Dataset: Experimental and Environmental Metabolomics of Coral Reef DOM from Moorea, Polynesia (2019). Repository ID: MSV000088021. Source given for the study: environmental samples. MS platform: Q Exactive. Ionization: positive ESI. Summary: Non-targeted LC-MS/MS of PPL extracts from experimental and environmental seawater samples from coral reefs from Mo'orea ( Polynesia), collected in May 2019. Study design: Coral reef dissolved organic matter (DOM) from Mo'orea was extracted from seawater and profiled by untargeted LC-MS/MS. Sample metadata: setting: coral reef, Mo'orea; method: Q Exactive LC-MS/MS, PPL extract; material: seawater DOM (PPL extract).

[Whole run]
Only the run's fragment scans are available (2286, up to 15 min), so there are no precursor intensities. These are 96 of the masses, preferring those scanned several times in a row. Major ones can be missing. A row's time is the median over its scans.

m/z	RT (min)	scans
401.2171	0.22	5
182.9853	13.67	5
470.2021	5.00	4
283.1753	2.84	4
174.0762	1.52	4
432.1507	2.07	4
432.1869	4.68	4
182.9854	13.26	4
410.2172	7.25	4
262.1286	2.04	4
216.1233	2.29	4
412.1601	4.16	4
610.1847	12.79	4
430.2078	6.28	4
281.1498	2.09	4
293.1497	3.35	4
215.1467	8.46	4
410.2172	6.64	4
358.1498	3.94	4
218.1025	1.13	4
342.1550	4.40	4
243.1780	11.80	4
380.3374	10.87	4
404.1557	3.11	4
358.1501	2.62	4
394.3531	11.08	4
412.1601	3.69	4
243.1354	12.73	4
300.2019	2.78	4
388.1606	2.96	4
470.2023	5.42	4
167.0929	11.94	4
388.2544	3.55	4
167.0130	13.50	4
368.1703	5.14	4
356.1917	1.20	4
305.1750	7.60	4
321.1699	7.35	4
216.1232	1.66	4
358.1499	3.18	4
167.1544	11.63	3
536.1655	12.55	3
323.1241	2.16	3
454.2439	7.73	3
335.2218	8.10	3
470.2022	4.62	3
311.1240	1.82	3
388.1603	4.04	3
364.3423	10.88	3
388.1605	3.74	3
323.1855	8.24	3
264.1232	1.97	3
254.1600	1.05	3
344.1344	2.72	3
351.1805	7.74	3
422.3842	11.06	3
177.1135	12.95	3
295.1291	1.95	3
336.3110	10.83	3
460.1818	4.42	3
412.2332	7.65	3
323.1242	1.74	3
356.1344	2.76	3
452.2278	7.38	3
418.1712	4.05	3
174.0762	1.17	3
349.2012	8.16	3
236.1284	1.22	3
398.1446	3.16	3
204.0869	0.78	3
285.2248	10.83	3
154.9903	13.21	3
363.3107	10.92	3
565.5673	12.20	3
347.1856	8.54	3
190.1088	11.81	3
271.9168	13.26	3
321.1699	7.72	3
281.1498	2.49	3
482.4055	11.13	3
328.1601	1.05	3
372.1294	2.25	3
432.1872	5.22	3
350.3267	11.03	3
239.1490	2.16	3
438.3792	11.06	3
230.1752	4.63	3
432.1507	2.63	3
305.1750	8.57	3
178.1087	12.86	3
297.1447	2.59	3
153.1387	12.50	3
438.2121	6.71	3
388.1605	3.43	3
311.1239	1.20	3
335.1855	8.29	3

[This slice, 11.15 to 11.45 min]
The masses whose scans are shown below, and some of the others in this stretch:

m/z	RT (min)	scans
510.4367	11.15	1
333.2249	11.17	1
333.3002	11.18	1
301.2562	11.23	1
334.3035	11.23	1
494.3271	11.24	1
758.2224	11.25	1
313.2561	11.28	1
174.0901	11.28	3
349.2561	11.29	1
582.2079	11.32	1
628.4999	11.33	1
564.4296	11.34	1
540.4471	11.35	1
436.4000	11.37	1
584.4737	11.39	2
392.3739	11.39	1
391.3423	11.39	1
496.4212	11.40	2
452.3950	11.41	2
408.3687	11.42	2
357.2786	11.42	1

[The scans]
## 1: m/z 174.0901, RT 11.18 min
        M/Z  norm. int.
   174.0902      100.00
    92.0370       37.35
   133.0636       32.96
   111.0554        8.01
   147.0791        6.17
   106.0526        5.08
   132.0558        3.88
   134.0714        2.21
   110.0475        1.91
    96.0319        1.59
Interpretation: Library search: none. No confident formula. Losses from the precursor: HCN to 147.0791. By mass alone: 134.0714 C7H8N3+, 132.0558 C7H6N3+.

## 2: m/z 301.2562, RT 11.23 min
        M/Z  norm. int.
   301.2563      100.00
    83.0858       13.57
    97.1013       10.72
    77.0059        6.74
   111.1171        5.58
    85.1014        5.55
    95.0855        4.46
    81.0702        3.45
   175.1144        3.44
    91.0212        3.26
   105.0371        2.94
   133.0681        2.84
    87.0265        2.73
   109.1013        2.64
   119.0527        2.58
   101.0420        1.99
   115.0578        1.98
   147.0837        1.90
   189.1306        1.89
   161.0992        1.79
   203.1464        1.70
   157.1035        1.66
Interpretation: Ion C18H37OS+, likely [M+H]+ of C18H36OS; structure open.
Peak formulas, by exact mass: 77.0059 = C2H5OS+; 81.0702 = C6H9+; 83.0858 = C6H11+; 85.1014 = C6H13+; 87.0265 = C4H7S+; 91.0212 = C3H7OS+; 95.0855 = C7H11+; 97.1013 = C7H13+; 101.0420 = C5H9S+; 105.0371 = C4H9OS+; 109.1013 = C8H13+; 111.1171 = C8H15+; 115.0578 = C6H11S+; 119.0527 = C5H11OS+; 133.0681 = C6H13OS+; 147.0837 = C7H15OS+; 161.0992 = C8H17OS+; 175.1144 = C9H19OS+; 189.1306 = C10H21OS+; 203.1464 = C11H23OS+ (loss of C7H14); 301.2563 = C18H37OS+ precursor

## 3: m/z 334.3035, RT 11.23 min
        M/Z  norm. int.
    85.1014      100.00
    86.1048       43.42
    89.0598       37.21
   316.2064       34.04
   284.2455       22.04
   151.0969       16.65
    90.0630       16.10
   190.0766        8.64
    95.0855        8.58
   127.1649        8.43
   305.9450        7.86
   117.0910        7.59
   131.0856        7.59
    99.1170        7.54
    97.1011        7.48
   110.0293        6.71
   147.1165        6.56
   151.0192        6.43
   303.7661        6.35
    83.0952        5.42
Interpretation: Tentatively 2-[2-(2-tridecoxyethoxy)ethoxy]ethanol, CCCCCCCCCCCCCOCCOCCOCCO or a related isomer (C19H40O4, [M+H]+). Likely class: Organooxygen compounds. What was isolated is the M+1 isotope of that ion.

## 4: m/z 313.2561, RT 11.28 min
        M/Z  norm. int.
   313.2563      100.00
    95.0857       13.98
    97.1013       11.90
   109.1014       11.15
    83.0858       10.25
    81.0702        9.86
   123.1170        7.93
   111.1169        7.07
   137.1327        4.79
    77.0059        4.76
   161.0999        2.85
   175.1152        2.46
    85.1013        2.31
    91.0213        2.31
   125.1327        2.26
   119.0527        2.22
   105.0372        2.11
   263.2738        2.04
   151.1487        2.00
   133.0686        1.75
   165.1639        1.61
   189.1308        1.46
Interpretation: Ion formula probably C19H37OS+.
Peak formulas, by exact mass: 77.0059 = C2H5OS+; 81.0702 = C6H9+; 83.0858 = C6H11+; 85.1013 = C6H13+; 91.0213 = C3H7OS+; 95.0857 = C7H11+; 97.1013 = C7H13+; 105.0372 = C4H9OS+; 109.1014 = C8H13+; 111.1169 = C8H15+; 119.0527 = C5H11OS+; 123.1170 = C9H15+; 125.1327 = C9H17+; 133.0686 = C6H13OS+; 137.1327 = C10H17+; 151.1487 = C11H19+; 161.0999 = C8H17OS+; 165.1639 = C12H21+; 175.1152 = C9H19OS+; 189.1308 = C10H21OS+; 263.2738 = C19H35+ (loss of H2OS); 313.2563 = C19H37OS+ precursor

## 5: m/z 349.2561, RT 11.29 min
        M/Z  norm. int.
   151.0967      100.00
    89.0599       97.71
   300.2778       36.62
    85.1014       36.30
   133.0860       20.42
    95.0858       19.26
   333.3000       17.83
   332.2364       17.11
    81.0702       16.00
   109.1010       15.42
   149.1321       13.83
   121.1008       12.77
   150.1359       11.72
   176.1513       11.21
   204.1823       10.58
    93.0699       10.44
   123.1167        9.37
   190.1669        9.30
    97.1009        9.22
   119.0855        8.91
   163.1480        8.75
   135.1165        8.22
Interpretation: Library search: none. No confident formula. By mass alone: 163.1480 C12H19+, 135.1165 C10H15+, 133.0860 C6H13O3+, 123.1167 C9H15+, 121.1008 C9H13+, 119.0855 C9H11+, 109.1010 C8H13+, 97.1009 C7H13+, 95.0858 C7H11+, 93.0699 C7H9+, 89.0599 C4H9O2+, 85.1014 C6H13+, 81.0702 C6H9+. Often a marker: 133.0860 (polyethylene glycol unit), 89.0599 (polyethylene glycol unit); isomers are possible.

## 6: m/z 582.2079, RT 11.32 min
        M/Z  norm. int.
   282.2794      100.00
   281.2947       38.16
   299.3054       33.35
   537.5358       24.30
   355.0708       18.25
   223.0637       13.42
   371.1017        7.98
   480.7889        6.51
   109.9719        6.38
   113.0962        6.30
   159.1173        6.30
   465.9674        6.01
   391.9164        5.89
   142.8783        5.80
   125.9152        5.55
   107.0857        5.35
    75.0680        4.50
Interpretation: Likely siloxane background ion. A better scan would help confirm this.

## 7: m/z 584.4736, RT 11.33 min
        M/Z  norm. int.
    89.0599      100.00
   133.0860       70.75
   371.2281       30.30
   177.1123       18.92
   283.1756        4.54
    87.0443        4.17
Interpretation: Tentatively CCCCCCCCCCCCCCOCCOCCOCCOCCOCCOCCOCCOCCO or a related isomer (C30H62O9, [M+NH4]+). Likely class: Organooxygen compounds.
Peak formulas, by exact mass: 87.0443 = C4H7O2+; 89.0599 = C4H9O2+; 133.0860 = C6H13O3+; 177.1123 = C8H17O4+; 283.1756 = C12H27O7+; 371.2281 = C16H35O9+

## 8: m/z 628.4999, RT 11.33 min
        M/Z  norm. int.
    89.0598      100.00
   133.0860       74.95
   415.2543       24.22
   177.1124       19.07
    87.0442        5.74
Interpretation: Tentatively CCCCCCCCCCCCCCOCCOCCOCCOCCOCCOCCOCCOCCOCCO or a related isomer (C32H66O10, [M+NH4]+). Likely class: Organooxygen compounds.
Peak formulas, by exact mass: 87.0442 = C4H7O2+; 89.0598 = C4H9O2+; 133.0860 = C6H13O3+; 177.1124 = C8H17O4+; 415.2543 = C18H39O10+

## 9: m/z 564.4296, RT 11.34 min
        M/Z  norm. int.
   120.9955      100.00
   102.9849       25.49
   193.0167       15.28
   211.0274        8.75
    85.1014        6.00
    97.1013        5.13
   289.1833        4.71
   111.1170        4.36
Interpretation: Ion C30H62NO6S+, likely [M+NH4]+ of C30H58O6S; structure open.
Chance of each structure for C30H58O6S [M+NH4]+: Propanoic acid, 3,3'-sulfonylbis-, didodecyl ester, CCCCCCCCCCCCOC(=O)CCS(=O)(=O)CCC(=O)OCCCCCCCCCCCC: 0.46; not listed: 0.54
Peak formulas, by exact mass: 85.1014 = C6H13+; 97.1013 = C7H13+; 102.9849 = C3H3O2S+; 111.1170 = C8H15+; 120.9955 = C3H5O3S+; 193.0167 = C6H9O5S+; 211.0274 = C6H11O6S+; 289.1833 = C15H29O3S+

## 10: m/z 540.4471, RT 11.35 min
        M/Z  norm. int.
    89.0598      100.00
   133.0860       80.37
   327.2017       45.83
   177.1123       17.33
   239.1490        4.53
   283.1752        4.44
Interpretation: Tentatively CCCCCCCCCCCCCCOCCOCCOCCOCCOCCOCCOCCO or a related isomer (C28H58O8, [M+NH4]+). Likely class: Organooxygen compounds.
Peak formulas, by exact mass: 239.1490 = C10H23O6+; 283.1752 = C12H27O7+; 327.2017 = C14H31O8+

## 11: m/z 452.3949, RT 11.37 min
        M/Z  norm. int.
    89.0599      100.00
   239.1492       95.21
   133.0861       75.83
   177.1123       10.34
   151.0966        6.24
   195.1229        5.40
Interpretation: Likely CCCCCCCCCCCCCCOCCOCCOCCOCCOCCO or a close isomer (C24H50O6, [M+NH4]+). Likely class: Organooxygen compounds.
Peak formulas, by exact mass: 151.0966 = C6H15O4+; 195.1229 = C8H19O5+; 239.1492 = C10H23O6+

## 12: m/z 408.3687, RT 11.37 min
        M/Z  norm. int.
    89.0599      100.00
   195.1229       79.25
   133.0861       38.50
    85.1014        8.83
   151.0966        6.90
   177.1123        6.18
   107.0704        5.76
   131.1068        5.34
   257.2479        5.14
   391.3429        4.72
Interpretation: Tentatively 2-[2-[2-(2-tetradecoxyethoxy)ethoxy]ethoxy]ethanol, CCCCCCCCCCCCCCOCCOCCOCCOCCO or a related isomer (C22H46O5, [M+NH4]+). Likely class: Organooxygen compounds.
Peak formulas, by exact mass: 85.1014 = C6H13+; 107.0704 = C4H11O3+; 131.1068 = C7H15O2+; 151.0966 = C6H15O4+; 195.1229 = C8H19O5+; 391.3429 = C22H47O5+ (loss of NH3)

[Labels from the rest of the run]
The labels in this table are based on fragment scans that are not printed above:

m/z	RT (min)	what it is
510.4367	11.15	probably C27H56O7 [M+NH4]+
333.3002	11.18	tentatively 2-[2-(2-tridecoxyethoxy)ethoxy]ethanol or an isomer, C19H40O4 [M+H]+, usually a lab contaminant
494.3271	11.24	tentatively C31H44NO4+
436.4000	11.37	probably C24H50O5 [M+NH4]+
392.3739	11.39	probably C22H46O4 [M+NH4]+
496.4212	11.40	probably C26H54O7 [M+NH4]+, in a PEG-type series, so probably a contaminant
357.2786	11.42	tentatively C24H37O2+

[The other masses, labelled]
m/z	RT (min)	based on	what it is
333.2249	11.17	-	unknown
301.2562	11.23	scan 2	probably C18H36OS [M+H]+
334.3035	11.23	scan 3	perhaps an isotope peak of C19H41O4+
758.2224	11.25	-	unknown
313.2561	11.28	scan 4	tentatively C19H37OS+
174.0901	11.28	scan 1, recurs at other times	unknown (perhaps background, or a peak's tail)
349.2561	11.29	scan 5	unknown
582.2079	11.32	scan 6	probably a siloxane background ion
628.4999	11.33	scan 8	tentatively CCCCCCCCCCCCCCOCCOCCOCCOCCOCCOCCOCCOCCOCCO or an isomer, C32H66O10 [M+NH4]+, usually a lab contaminant
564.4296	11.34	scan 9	probably C30H58O6S [M+NH4]+
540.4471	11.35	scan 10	tentatively CCCCCCCCCCCCCCOCCOCCOCCOCCOCCOCCOCCO or an isomer, C28H58O8 [M+NH4]+, usually a lab contaminant
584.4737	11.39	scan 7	tentatively CCCCCCCCCCCCCCOCCOCCOCCOCCOCCOCCOCCOCCO or an isomer, C30H62O9 [M+NH4]+, usually a lab contaminant
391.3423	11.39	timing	probably [M+H]+ of the molecule that gives 408.3687 (C22H46O5), usually a lab contaminant
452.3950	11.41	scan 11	likely CCCCCCCCCCCCCCOCCOCCOCCOCCOCCO or an isomer, C24H50O6 [M+NH4]+, usually a lab contaminant
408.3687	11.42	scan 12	tentatively 2-[2-[2-(2-tetradecoxyethoxy)ethoxy]ethoxy]ethanol or an isomer, C22H46O5 [M+NH4]+, usually a lab contaminant

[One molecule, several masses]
- At 11.42 min, 2 masses probably come from one molecule, tentatively 2-[2-[2-(2-tetradecoxyethoxy)ethoxy]ethoxy]ethanol or an isomer (C22H46O5), usually a lab contaminant: 408.3687 [M+NH4]+ and 391.3423 [M+H]+.